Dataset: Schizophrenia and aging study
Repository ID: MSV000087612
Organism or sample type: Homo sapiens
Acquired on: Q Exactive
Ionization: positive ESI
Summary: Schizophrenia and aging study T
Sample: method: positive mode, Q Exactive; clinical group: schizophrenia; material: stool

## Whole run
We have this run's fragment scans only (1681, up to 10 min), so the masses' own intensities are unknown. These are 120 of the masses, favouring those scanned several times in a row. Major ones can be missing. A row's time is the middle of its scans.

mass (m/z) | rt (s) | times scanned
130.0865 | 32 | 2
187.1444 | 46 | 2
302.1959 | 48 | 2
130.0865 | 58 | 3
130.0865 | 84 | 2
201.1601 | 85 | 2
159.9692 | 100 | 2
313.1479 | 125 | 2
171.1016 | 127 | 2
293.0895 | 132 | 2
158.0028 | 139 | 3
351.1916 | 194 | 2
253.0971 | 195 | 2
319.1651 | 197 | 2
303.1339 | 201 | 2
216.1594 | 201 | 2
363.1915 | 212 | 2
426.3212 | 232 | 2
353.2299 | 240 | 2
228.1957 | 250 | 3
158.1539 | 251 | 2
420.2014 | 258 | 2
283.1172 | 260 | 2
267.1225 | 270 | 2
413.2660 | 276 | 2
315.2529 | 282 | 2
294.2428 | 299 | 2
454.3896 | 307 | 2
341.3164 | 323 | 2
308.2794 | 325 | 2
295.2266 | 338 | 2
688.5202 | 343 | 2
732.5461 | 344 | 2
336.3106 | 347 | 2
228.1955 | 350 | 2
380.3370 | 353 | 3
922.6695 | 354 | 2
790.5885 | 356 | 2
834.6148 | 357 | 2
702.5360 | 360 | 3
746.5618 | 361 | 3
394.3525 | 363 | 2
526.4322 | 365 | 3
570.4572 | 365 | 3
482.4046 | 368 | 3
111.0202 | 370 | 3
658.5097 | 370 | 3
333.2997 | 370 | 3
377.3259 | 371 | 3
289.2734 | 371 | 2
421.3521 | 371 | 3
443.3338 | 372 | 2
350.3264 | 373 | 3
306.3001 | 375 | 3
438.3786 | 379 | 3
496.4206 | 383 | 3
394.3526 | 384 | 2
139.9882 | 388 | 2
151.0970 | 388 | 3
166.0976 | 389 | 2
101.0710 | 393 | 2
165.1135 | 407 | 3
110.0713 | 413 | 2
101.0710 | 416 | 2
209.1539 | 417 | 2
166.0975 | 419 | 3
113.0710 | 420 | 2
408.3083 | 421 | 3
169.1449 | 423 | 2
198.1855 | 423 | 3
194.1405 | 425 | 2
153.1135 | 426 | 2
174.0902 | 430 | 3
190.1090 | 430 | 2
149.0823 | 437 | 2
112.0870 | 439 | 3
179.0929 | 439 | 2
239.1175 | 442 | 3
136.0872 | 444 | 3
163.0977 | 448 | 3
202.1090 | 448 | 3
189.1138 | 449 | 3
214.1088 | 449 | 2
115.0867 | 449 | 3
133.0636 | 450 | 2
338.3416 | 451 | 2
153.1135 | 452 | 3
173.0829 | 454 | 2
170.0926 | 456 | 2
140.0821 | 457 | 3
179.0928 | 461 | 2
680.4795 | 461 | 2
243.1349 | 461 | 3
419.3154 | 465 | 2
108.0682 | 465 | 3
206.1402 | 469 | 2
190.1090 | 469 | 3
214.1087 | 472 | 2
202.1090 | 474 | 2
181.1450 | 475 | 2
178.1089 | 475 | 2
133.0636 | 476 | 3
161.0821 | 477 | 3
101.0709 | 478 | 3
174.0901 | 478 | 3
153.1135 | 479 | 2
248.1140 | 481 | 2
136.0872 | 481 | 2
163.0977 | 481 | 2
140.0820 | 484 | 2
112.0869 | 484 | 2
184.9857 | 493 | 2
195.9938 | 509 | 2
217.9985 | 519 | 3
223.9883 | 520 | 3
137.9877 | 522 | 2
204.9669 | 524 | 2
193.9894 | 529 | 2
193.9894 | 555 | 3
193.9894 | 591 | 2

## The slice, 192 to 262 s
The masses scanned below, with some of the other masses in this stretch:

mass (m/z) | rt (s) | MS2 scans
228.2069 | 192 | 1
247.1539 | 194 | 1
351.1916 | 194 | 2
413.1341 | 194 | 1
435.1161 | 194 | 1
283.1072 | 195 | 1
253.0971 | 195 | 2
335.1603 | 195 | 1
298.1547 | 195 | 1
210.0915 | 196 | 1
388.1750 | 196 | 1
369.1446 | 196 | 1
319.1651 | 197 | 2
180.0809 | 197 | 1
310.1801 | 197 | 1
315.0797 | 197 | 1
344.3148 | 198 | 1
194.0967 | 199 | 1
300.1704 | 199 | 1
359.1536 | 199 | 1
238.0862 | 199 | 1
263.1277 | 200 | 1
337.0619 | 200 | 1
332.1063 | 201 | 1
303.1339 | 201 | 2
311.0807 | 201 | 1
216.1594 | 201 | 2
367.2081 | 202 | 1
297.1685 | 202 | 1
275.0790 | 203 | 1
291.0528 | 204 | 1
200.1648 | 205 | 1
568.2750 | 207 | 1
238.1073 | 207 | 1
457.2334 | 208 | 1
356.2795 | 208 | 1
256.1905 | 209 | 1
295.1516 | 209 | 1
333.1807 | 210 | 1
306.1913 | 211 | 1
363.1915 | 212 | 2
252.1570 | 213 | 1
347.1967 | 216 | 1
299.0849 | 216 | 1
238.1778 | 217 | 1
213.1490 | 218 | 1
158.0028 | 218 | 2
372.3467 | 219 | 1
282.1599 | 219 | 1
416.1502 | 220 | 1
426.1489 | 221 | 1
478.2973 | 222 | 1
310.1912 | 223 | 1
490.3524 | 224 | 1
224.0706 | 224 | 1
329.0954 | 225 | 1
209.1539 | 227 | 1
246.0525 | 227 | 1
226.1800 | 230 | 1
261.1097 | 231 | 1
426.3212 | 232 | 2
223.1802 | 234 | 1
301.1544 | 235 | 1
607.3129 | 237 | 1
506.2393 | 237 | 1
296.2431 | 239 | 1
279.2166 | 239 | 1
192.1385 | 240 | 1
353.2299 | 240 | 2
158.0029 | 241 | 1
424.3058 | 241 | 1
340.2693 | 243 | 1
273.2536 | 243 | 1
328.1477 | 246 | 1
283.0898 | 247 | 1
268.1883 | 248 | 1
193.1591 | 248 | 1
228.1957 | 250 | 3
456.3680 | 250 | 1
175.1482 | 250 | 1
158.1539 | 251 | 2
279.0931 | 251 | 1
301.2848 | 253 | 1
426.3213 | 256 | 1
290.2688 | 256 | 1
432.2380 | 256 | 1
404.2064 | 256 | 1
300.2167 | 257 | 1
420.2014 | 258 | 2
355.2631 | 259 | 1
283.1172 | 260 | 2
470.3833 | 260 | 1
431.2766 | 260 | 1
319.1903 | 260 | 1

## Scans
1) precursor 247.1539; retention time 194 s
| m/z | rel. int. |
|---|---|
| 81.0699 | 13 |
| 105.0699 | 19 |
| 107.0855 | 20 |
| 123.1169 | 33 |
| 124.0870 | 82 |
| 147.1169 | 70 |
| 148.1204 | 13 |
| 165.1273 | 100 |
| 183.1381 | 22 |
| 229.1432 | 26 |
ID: Ion C12H23O5+, likely [M+H]+ of C12H22O5; structure open.
Assigned peaks:
81.0699 C6H9+ (C6H14O5 lost)
105.0699 C8H9+
107.0855 C8H11+
123.1169 C9H15+ (C3H8O5 lost)
147.1169 C11H15+
165.1273 C11H17O+
183.1381 C11H19O2+ (CH2O2 + H2O lost)
229.1432 C12H21O4+ (H2O lost)

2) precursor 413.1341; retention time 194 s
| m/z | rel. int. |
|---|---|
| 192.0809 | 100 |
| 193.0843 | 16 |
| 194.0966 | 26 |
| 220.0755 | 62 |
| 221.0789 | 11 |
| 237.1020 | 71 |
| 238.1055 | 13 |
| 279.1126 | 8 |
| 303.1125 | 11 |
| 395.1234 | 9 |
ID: [M+H]+ of C21H20N2O7; best candidate, uncertain: carbamazepine N-glucuronide, O=C(O)C1OC(NC(=O)N2c3ccccc3C=Cc3ccccc32)C(O)C(O)C1O. Class: Benzazepines.
Assigned peaks:
192.0809 C14H10N+
194.0966 C14H12N+
220.0755 C15H10NO+ (C6H11NO6 lost)
237.1020 C15H13N2O+ (C6H8O6 lost)
279.1126 C17H15N2O2+ (C4H6O5 lost)
303.1125 C19H15N2O2+ (C2H6O5 lost)
395.1234 C21H19N2O6+ (H2O lost)
Ranked candidates for C21H20N2O7 [M+H]+:
0.54 carbamazepine N-glucuronide, O=C(O)C1OC(NC(=O)N2c3ccccc3C=Cc3ccccc32)C(O)C(O)C1O
0.03 O=C(O)C1OC(O)C(NC(=O)N2c3ccccc3C=Cc3ccccc32)C(O)C1O (in silico)
0.43 other

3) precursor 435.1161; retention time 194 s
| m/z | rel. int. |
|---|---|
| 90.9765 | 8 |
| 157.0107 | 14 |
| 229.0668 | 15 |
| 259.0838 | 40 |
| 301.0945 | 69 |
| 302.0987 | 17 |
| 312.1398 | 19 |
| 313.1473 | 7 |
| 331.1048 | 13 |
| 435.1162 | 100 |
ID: Comes out with scan 2, and the two masses fit one molecule, C21H20N2O7, as [M+H]+ there and [M+Na]+ here. The ion is then C21H20N2NaO7+.
Assigned peaks:
157.0107 C4H6NaO5+
259.0838 C15H12N2NaO+ (C6H8O6 lost)
301.0945 C17H14N2NaO2+ (C4H6O5 lost)
331.1048 C18H16N2NaO3+ (C3H4O4 lost)
435.1162 precursor

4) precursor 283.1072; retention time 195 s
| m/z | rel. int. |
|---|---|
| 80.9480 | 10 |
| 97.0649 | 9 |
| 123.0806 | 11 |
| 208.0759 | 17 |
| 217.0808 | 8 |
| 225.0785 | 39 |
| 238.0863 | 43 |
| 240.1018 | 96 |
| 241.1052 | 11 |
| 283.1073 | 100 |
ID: Ion C16H15N2O3+, likely [M+H]+ of C16H14N2O3; structure open.
Assigned peaks:
97.0649 C6H9O+ (C10H6N2O2 lost)
123.0806 C8H11O+ (C8H4N2O2 lost)
208.0759 C14H10NO+ (C2H5NO2 lost)
225.0785 C14H11NO2+•
238.0863 C15H12NO2+ (CH3NO lost)
240.1018 C15H14NO2+ (HNCO lost)
283.1073 precursor
Ranked candidates for C16H14N2O3 [M+H]+:
0.27 3-hydroxy-2-methoxybenzo[b][1]benzazepine-11-carboxamide, COc1cc2c(cc1O)C=Cc1ccccc1N2C(N)=O
0.03 3-hydroxy-4-methoxybenzo[b][1]benzazepine-11-carboxamide, COc1c(O)ccc2c1C=Cc1ccccc1N2C(N)=O
0.70 other

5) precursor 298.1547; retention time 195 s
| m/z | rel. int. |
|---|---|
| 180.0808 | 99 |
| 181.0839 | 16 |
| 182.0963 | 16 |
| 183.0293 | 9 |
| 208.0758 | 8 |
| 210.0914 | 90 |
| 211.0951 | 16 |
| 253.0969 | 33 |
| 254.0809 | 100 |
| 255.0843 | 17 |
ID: Tentative composition C17H20N3O2+.
Assigned peaks:
180.0808 C13H10N+ (C4H10N2O2 lost)
182.0963 C13H12N+ (C4H8N2O2 lost)
208.0758 C14H10NO+ (C3H10N2O lost)
210.0914 C14H12NO+ (C3H8N2O lost)
253.0969 C15H13N2O2+ (C2H7N lost)

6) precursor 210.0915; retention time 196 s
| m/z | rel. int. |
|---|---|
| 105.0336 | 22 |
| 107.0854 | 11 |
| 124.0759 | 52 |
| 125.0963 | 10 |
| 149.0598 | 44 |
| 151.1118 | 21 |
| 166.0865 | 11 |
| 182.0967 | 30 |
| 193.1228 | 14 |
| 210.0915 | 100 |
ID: Composition C14H12NO+; not identified further. Another ion of the same compound would help confirm this.

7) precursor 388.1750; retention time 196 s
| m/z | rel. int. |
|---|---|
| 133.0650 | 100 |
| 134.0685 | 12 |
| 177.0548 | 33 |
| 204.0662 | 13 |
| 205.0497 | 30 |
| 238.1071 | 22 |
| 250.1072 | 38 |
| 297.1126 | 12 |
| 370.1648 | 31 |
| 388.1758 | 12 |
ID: Tentative composition C21H26NO6+.
Assigned peaks:
133.0650 C9H9O+
177.0548 C10H9O3+
204.0662 C11H10NO3+ (C10H16O3 lost)
205.0497 C11H9O4+ (C10H17NO2 lost)
238.1071 C12H16NO4+ (C9H10O2 lost)
250.1072 C13H16NO4+ (C8H10O2 lost)
297.1126 C18H17O4+ (C3H9NO2 lost)
370.1648 C21H24NO5+ (H2O lost)
388.1758 precursor

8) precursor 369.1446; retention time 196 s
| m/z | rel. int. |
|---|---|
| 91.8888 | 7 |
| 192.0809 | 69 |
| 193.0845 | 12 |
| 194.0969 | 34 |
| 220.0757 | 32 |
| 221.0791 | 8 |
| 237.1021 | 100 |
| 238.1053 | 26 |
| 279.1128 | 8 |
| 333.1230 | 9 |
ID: Ion C20H21N2O5+, likely [M+H]+ of C20H20N2O5; structure open.
Assigned peaks:
192.0809 C14H10N+ (C6H11NO5 lost)
194.0969 C14H12N+ (C6H9NO5 lost)
220.0757 C15H10NO+ (C5H11NO4 lost)
237.1021 C15H13N2O+ (C5H8O4 lost)
279.1128 C17H15N2O2+ (C3H6O3 lost)
333.1230 C20H17N2O3+ (2 H2O lost)

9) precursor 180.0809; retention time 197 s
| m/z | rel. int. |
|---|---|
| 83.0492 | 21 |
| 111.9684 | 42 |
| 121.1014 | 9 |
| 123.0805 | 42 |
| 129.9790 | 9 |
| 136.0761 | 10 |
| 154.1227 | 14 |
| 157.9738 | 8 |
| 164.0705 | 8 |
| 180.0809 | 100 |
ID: Composition C13H10N+; not identified further. Possibly formed in the source. Much of the strong signal is not assigned to this ion.

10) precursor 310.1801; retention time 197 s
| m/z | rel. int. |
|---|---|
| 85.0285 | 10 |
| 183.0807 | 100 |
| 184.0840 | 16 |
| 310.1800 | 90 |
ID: Composition C20H24NO2+; not identified further. Class: Benzene and substituted derivatives.
Assigned peaks:
85.0285 C4H5O2+
183.0807 C13H11O+ (C7H13NO lost)
310.1800 precursor

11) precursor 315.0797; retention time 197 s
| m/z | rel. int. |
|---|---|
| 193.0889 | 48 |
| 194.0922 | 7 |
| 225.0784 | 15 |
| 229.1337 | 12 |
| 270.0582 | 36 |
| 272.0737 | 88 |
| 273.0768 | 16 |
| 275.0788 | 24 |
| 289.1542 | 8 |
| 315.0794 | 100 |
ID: Ion C16H15N2O3S+, likely [M+H]+ of C16H14N2O3S; structure open.
Assigned peaks:
193.0889 C14H11N+•
225.0784 C14H11NO2+•
270.0582 C15H12NO2S+ (CH3NO lost)
272.0737 C15H14NO2S+ (HNCO lost)
315.0794 precursor

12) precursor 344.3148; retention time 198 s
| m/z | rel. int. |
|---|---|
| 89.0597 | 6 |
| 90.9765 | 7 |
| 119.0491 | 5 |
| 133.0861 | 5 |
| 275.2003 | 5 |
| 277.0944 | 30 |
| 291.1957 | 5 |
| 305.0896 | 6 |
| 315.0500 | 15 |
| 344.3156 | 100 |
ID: Tentative composition C20H42NO3+. A better scan would help confirm this.

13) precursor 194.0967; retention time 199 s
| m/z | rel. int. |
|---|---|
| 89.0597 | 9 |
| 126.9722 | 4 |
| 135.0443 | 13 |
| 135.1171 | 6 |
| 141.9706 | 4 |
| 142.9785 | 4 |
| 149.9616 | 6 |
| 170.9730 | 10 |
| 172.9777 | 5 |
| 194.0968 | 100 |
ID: Low-mass fragments fit 89.0597 C4H9O2+. Possible markers: 89.0597 (polyethylene glycol unit).

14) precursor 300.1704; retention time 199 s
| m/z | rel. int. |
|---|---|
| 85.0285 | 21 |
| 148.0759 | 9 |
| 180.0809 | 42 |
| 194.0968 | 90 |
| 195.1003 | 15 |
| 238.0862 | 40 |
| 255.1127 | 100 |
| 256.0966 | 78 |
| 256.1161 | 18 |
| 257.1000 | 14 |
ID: Tentative composition C17H22N3O2+.
Assigned peaks:
85.0285 C4H5O2+
148.0759 C9H10NO+ (C8H12N2O lost)
180.0809 C13H10N+ (C4H12N2O2 lost)
194.0968 C14H12N+ (C3H10N2O2 lost)
255.1127 C15H15N2O2+ (C2H7N lost)

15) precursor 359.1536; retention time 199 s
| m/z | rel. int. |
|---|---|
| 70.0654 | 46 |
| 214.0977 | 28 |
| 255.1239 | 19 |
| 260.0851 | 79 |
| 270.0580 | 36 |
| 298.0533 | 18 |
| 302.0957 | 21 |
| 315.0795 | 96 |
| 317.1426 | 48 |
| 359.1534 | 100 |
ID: Losses from the precursor: C2H2O to 317.1426. Low-mass fragments fit 70.0654 C4H8N+. Possible markers: 70.0654 (proline immonium).

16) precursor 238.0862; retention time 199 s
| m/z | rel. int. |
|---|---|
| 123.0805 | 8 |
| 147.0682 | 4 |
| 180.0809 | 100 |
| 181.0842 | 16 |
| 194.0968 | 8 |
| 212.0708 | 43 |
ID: Composition C15H12NO2+; not identified further.
Assigned peaks:
180.0809 C13H10N+ (C2H2O2 lost)
194.0968 C14H12N+ (CO2 lost)
212.0708 C13H10NO2+ (C2H2 lost)

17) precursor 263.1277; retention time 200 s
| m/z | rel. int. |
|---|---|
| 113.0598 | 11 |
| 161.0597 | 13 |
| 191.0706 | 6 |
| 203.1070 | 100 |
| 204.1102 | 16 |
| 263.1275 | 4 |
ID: Composition C15H19O4+; not identified further.
Assigned peaks:
113.0598 C6H9O2+ (C9H10O2 lost)
161.0597 C10H9O2+ (C5H10O2 lost)
191.0706 C11H11O3+ (C4H8O lost)
203.1070 C13H15O2+ (C2H4O2 lost)
263.1275 precursor

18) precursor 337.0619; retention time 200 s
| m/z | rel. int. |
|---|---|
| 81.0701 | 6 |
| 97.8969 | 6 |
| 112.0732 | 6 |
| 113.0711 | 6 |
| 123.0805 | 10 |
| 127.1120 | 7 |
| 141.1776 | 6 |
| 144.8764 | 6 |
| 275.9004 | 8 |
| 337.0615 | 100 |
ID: Appears at about the same time as scan 11, and together they fit one molecule, C16H14N2O3S, as [M+H]+ there and [M+Na]+ here. The ion is then C16H14N2NaO3S+.

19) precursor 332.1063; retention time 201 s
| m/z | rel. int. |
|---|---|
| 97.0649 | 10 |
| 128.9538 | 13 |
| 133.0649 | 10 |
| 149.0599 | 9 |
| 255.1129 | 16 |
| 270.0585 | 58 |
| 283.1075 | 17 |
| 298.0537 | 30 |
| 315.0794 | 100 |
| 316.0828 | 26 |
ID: Appears at about the same time as scan 11, and together they fit one molecule, C16H14N2O3S, as [M+H]+ there and [M+NH4]+ here. So this ion is probably C16H18N3O3S+.
Assigned peaks:
97.0649 C6H9O+
133.0649 C9H9O+ (C7H9N3O2S lost)
149.0599 C9H9O2+ (C7H9N3OS lost)
255.1129 C15H15N2O2+ (CH3NOS lost)
270.0585 C15H12NO2S+ (CH6N2O lost)
283.1075 C16H15N2O3+ (H3NS lost)
315.0794 C16H15N2O3S+ (NH3 lost)

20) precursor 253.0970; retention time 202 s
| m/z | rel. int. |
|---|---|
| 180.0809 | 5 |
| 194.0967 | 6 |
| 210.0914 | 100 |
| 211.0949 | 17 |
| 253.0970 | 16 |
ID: Composition C15H13N2O2+; not identified further. Class: Benzazepines.
Assigned peaks:
180.0809 C13H10N+ (C2H3NO2 lost)
194.0967 C14H12N+ (CHNO2 lost)
210.0914 C14H12NO+ (HNCO lost)
253.0970 precursor

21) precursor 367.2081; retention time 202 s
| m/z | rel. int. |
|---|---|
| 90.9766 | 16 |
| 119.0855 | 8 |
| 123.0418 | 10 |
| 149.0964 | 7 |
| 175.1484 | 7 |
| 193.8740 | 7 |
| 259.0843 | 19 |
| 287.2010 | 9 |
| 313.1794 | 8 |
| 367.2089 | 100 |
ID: Tentative composition C18H32NaO6+. A better scan would help confirm this.

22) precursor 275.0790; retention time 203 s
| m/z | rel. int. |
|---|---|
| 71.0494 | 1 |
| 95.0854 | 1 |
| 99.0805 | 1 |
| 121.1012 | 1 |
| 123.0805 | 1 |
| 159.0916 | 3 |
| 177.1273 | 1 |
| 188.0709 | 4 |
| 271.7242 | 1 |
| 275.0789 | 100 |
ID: Composition C15H12N2NaO2+; not identified further. Another ion of the same compound would help confirm this.

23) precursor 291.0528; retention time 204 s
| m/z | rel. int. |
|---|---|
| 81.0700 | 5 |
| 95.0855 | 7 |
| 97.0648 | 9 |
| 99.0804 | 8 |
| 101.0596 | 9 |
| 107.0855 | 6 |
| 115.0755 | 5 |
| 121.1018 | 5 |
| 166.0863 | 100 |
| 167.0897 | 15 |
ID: Composition C15H12KN2O2+; not identified further. Another ion of the same compound would help confirm this.

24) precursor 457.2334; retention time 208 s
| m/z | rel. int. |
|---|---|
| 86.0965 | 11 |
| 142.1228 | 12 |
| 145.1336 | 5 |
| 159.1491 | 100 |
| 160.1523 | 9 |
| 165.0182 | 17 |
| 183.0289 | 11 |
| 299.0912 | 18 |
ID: Formula candidates: C25H33N2O6+, score 0.83. Top candidate: [M+H]+ of C25H32N2O6. Under C25H33N2O6+: fragment formulas: 299.0912 C17H15O5+, 183.0289 C8H7O5+, 165.0182 C8H5O4+, 159.1491 C8H19N2O+, 145.1336 C7H17N2O+, 142.1228 C8H16NO+, 86.0965 C5H12N+.

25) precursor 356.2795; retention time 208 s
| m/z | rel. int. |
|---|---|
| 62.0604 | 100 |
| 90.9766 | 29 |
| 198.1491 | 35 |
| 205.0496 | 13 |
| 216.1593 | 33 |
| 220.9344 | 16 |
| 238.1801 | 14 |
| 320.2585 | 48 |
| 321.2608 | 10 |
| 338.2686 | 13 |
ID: A weak lead: NAE 18:2;O2, C20H37NO4, [M+H]+.
Assigned peaks:
62.0604 C2H8NO+
198.1491 C11H20NO2+ (C9H18O2 lost)
216.1593 C11H22NO3+ (C9H16O lost)
238.1801 C14H24NO2+ (C6H14O2 lost)
320.2585 C20H34NO2+ (2 H2O lost)
338.2686 C20H36NO3+ (H2O lost)

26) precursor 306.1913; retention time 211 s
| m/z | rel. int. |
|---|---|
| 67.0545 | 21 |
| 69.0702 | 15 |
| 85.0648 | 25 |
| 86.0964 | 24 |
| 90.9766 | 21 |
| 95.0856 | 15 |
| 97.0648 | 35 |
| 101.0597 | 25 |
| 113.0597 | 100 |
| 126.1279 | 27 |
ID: Tentative composition C14H28NO6+.
Assigned peaks:
67.0545 C5H7+
69.0702 C5H9+
85.0648 C5H9O+
95.0856 C7H11+
97.0648 C6H9O+
101.0597 C5H9O2+
113.0597 C6H9O2+ (C8H19NO4 lost)

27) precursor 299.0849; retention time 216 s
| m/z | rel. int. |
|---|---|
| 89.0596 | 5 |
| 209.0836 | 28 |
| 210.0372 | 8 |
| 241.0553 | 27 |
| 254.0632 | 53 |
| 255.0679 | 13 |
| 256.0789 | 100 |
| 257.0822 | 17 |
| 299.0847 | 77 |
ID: Losses from the precursor: HNCO to 256.0789, CH3NO to 254.0632. Formula candidates: C16H15N2O2S+, score 0.80; C10H16N2NaO7+, score 0.19. Top candidate: [M+H]+ of C16H14N2O2S. Under C16H15N2O2S+: fragment formulas: 256.0789 C15H14NOS+, 254.0632 C15H12NOS+, 210.0372 C13H8NS+.

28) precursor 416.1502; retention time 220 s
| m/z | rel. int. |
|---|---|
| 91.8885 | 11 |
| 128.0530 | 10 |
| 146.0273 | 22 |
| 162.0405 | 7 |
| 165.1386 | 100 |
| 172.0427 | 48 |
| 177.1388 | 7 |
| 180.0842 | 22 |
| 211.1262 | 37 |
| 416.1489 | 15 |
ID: Low-mass fragments fit 165.1386 C10H17N2+.

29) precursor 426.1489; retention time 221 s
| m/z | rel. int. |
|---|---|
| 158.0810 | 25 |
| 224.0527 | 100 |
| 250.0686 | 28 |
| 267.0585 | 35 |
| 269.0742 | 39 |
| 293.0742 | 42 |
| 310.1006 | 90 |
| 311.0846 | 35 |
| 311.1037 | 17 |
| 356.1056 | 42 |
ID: Low-mass fragments fit 158.0810 C7H12NO3+.

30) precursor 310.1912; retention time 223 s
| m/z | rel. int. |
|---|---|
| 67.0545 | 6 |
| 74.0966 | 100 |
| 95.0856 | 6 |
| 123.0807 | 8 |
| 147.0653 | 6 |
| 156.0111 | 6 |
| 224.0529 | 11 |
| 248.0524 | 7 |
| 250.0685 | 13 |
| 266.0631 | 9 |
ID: Tentative composition C19H24N3O+.
Assigned peaks:
67.0545 C5H7+
74.0966 C4H12N+
95.0856 C7H11+
123.0807 C8H11O+ (C11H13N3 lost)

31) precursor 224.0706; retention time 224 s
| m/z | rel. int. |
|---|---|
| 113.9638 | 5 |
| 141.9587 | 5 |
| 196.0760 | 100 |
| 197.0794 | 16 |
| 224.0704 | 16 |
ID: Tentative composition C14H10NO2+.
Assigned peaks:
196.0760 C13H10NO+ (CO lost)
224.0704 precursor

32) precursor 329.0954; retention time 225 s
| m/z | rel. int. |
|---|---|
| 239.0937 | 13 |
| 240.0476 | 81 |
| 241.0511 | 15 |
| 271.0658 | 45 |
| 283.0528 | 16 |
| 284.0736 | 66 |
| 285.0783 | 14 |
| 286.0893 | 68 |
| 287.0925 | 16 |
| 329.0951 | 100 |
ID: Losses from the precursor: HNCO to 286.0893, CH3NO to 284.0736, C2H6O to 283.0528. Formula candidates: C17H17N2O3S+, score 0.88; C11H18N2NaO8+, score 0.12. Top candidate: [M+H]+ of C17H16N2O3S. Under C17H17N2O3S+: assigned product ions: 286.0893 C16H16NO2S+, 284.0736 C16H14NO2S+, 240.0476 C14H10NOS+.

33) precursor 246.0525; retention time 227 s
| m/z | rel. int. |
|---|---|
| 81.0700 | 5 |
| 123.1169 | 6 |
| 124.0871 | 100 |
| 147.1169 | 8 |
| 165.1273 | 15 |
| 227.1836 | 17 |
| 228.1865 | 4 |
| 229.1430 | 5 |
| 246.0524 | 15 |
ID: Low-mass fragments fit 124.0871 C6H10N3+.

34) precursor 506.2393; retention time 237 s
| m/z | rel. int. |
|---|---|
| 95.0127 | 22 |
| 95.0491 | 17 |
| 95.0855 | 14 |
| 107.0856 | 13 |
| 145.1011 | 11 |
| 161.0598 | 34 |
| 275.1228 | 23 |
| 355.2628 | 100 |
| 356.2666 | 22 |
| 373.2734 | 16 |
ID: Low-mass fragments fit 145.1011 C11H13+, 107.0856 C8H11+, 95.0855 C7H11+, 95.0491 C6H7O+, 95.0127 C5H3O2+.

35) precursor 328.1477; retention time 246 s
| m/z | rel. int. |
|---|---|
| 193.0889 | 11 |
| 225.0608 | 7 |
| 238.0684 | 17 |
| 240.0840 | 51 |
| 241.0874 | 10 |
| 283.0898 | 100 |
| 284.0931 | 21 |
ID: Ion C18H22N3OS+, likely [M+H]+ of C18H21N3OS; structure open.
Assigned peaks:
193.0889 C14H11N+•
238.0684 C15H12NS+ (C3H10N2O lost)
240.0840 C15H14NS+ (C3H8N2O lost)
283.0898 C16H15N2OS+ (C2H7N lost)

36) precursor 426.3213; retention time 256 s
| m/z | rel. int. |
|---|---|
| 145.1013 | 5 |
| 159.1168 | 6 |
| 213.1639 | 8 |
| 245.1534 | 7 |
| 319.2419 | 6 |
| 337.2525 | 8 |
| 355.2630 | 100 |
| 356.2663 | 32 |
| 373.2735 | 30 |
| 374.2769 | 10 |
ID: [M+NH4]+ of cholic acid (C24H40O5); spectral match. O=C(O)CCC(C)C1CCC2C3C(O)CC4CC(O)CCC4(C)C3CC(O)C12C.
Assigned peaks:
145.1013 C11H13+
159.1168 C12H15+
213.1639 C16H21+
337.2525 C24H33O+
355.2630 C24H35O2+
373.2735 C24H37O3+ (2 H2O + NH3 lost)

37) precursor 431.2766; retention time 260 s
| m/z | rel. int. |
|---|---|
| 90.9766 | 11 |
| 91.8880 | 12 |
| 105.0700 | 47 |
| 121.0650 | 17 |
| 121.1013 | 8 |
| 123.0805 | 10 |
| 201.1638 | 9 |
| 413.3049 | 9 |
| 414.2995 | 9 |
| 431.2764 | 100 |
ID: Appears at about the same time as scan 36, and together they fit one molecule, C24H40O5, as [M+NH4]+ there and [M+Na]+ here. So this ion is probably C24H40NaO5+.
Assigned peaks:
105.0700 C8H9+
121.0650 C8H9O+
121.1013 C9H13+
123.0805 C8H11O+
201.1638 C15H21+
431.2764 precursor
Ranked candidates for C24H40O5 [M+Na]+:
0.14 cholic acid, CC(CCC(=O)O)C1CCC2C3C(O)CC4CC(O)CCC4(C)C3CC(O)C12C
0.08 avicholic acid, CC(CCC(=O)O)C1C(O)CC2C3C(O)CC4CC(O)CCC4(C)C3CCC21C
0.07 6a,12a-Dihydroxylithocholic acid, CC(CCC(=O)O)C1CCC2C3CC(O)C4CC(O)CCC4(C)C3CC(O)C12C
0.07 CC(C(=O)OCCO)C1CCC2C3C(O)CC4CC(O)CCC4(C)C3CCC12C
0.06 Muricholic acid, CC(CCC(=O)O)C1CCC2C3C(O)C(O)C4CC(O)CCC4(C)C3CCC12C
0.58 other

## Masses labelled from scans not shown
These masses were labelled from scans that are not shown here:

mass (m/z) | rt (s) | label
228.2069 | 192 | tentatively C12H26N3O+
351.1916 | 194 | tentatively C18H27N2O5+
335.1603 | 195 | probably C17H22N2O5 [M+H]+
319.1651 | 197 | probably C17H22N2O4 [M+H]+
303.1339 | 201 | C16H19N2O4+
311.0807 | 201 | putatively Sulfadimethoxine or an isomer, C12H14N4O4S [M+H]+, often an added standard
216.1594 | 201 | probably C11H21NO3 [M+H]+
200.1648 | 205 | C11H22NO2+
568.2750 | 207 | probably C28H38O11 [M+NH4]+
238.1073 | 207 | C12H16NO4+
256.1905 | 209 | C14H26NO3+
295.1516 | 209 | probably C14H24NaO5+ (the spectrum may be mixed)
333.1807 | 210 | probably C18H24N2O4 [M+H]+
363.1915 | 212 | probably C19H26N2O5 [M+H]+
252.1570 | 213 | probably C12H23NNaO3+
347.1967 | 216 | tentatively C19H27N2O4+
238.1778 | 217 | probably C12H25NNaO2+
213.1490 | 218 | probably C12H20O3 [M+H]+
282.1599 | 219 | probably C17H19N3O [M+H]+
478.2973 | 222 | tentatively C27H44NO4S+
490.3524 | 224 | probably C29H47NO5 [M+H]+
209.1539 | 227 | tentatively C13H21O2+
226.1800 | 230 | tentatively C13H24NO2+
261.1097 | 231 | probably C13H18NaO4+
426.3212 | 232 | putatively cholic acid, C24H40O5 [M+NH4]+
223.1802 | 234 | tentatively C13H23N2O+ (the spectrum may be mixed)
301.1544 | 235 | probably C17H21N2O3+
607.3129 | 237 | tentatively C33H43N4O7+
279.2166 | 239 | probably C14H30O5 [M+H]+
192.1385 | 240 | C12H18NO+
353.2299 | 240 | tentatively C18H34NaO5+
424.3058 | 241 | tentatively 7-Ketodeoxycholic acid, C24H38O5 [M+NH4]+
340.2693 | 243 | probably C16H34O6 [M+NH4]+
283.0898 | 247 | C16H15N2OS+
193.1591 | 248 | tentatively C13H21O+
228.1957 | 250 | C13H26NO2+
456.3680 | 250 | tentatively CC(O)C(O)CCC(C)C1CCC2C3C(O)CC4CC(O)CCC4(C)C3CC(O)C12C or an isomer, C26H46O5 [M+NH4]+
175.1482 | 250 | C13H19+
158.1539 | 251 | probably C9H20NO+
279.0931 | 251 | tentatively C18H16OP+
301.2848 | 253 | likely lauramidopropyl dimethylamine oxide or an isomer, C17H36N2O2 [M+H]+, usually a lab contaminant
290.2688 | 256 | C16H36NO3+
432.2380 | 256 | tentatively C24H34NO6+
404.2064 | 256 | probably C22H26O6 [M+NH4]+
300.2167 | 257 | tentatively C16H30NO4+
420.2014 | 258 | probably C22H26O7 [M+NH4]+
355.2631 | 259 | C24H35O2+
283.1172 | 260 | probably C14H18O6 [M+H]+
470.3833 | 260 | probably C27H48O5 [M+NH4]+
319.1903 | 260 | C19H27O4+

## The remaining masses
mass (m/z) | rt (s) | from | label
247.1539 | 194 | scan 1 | probably C12H22O5 [M+H]+
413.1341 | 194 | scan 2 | tentatively carbamazepine N-glucuronide, C21H20N2O7 [M+H]+
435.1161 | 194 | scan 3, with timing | probably [M+Na]+ of the molecule that gives 413.1341 (tentatively carbamazepine N-glucuronide)
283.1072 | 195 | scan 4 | probably C16H14N2O3 [M+H]+
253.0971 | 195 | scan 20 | C15H13N2O2+
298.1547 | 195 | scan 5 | tentatively C17H20N3O2+
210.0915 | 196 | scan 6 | probably C14H12NO+
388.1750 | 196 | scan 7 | tentatively C21H26NO6+
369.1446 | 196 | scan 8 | probably C20H20N2O5 [M+H]+
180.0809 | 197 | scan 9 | probably C13H10N+ (the spectrum may be mixed)
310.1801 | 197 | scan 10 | C20H24NO2+
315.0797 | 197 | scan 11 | probably C16H14N2O3S [M+H]+
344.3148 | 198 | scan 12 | tentatively C20H42NO3+
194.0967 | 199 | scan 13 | unlabelled
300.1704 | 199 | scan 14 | tentatively C17H22N3O2+
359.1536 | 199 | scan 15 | unlabelled
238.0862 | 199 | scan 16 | C15H12NO2+
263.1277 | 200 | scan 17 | C15H19O4+
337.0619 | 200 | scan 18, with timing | probably [M+Na]+ of the molecule that gives 315.0797 (C16H14N2O3S)
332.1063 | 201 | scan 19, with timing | probably [M+NH4]+ of the molecule that gives 315.0797 (C16H14N2O3S)
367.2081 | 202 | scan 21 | tentatively C18H32NaO6+
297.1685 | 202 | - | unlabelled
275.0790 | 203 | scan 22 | probably C15H12N2NaO2+
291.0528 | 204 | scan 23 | probably C15H12KN2O2+
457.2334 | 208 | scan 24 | unlabelled
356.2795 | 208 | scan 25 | tentatively NAE 18:2;O2, C20H37NO4 [M+H]+
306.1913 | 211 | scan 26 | tentatively C14H28NO6+
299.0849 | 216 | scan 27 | unlabelled
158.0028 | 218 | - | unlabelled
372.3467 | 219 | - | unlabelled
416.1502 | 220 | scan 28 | unlabelled
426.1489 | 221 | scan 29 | unlabelled
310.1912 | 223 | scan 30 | tentatively C19H24N3O+
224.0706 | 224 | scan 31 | tentatively C14H10NO2+
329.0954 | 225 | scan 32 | unlabelled
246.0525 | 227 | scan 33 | unlabelled
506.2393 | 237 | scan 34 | unlabelled
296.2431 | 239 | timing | probably [M+NH4]+ of the molecule that gives 279.2166 (C14H30O5)
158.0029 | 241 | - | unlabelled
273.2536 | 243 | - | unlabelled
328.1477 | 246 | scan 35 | probably C18H21N3OS [M+H]+
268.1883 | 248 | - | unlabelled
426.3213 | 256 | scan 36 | putatively cholic acid, C24H40O5 [M+NH4]+
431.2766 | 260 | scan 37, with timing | probably [M+Na]+ of the molecule that gives 426.3213 (putatively cholic acid)

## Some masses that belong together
- At 194 s, 2 masses probably come from one molecule, tentatively carbamazepine N-glucuronide (C21H20N2O7): 413.1341 [M+H]+ and 435.1161 [M+Na]+.
- At 197 s, 3 masses probably come from one molecule, C16H14N2O3S: 315.0797 [M+H]+, 337.0619 [M+Na]+ and 332.1063 [M+NH4]+.
- At 239 s, 2 masses probably come from one molecule, C14H30O5: 279.2166 [M+H]+ and 296.2431 [M+NH4]+.
- At 256 s, 2 masses probably come from one molecule, putatively cholic acid (C24H40O5): 426.3213 [M+NH4]+ and 431.2766 [M+Na]+.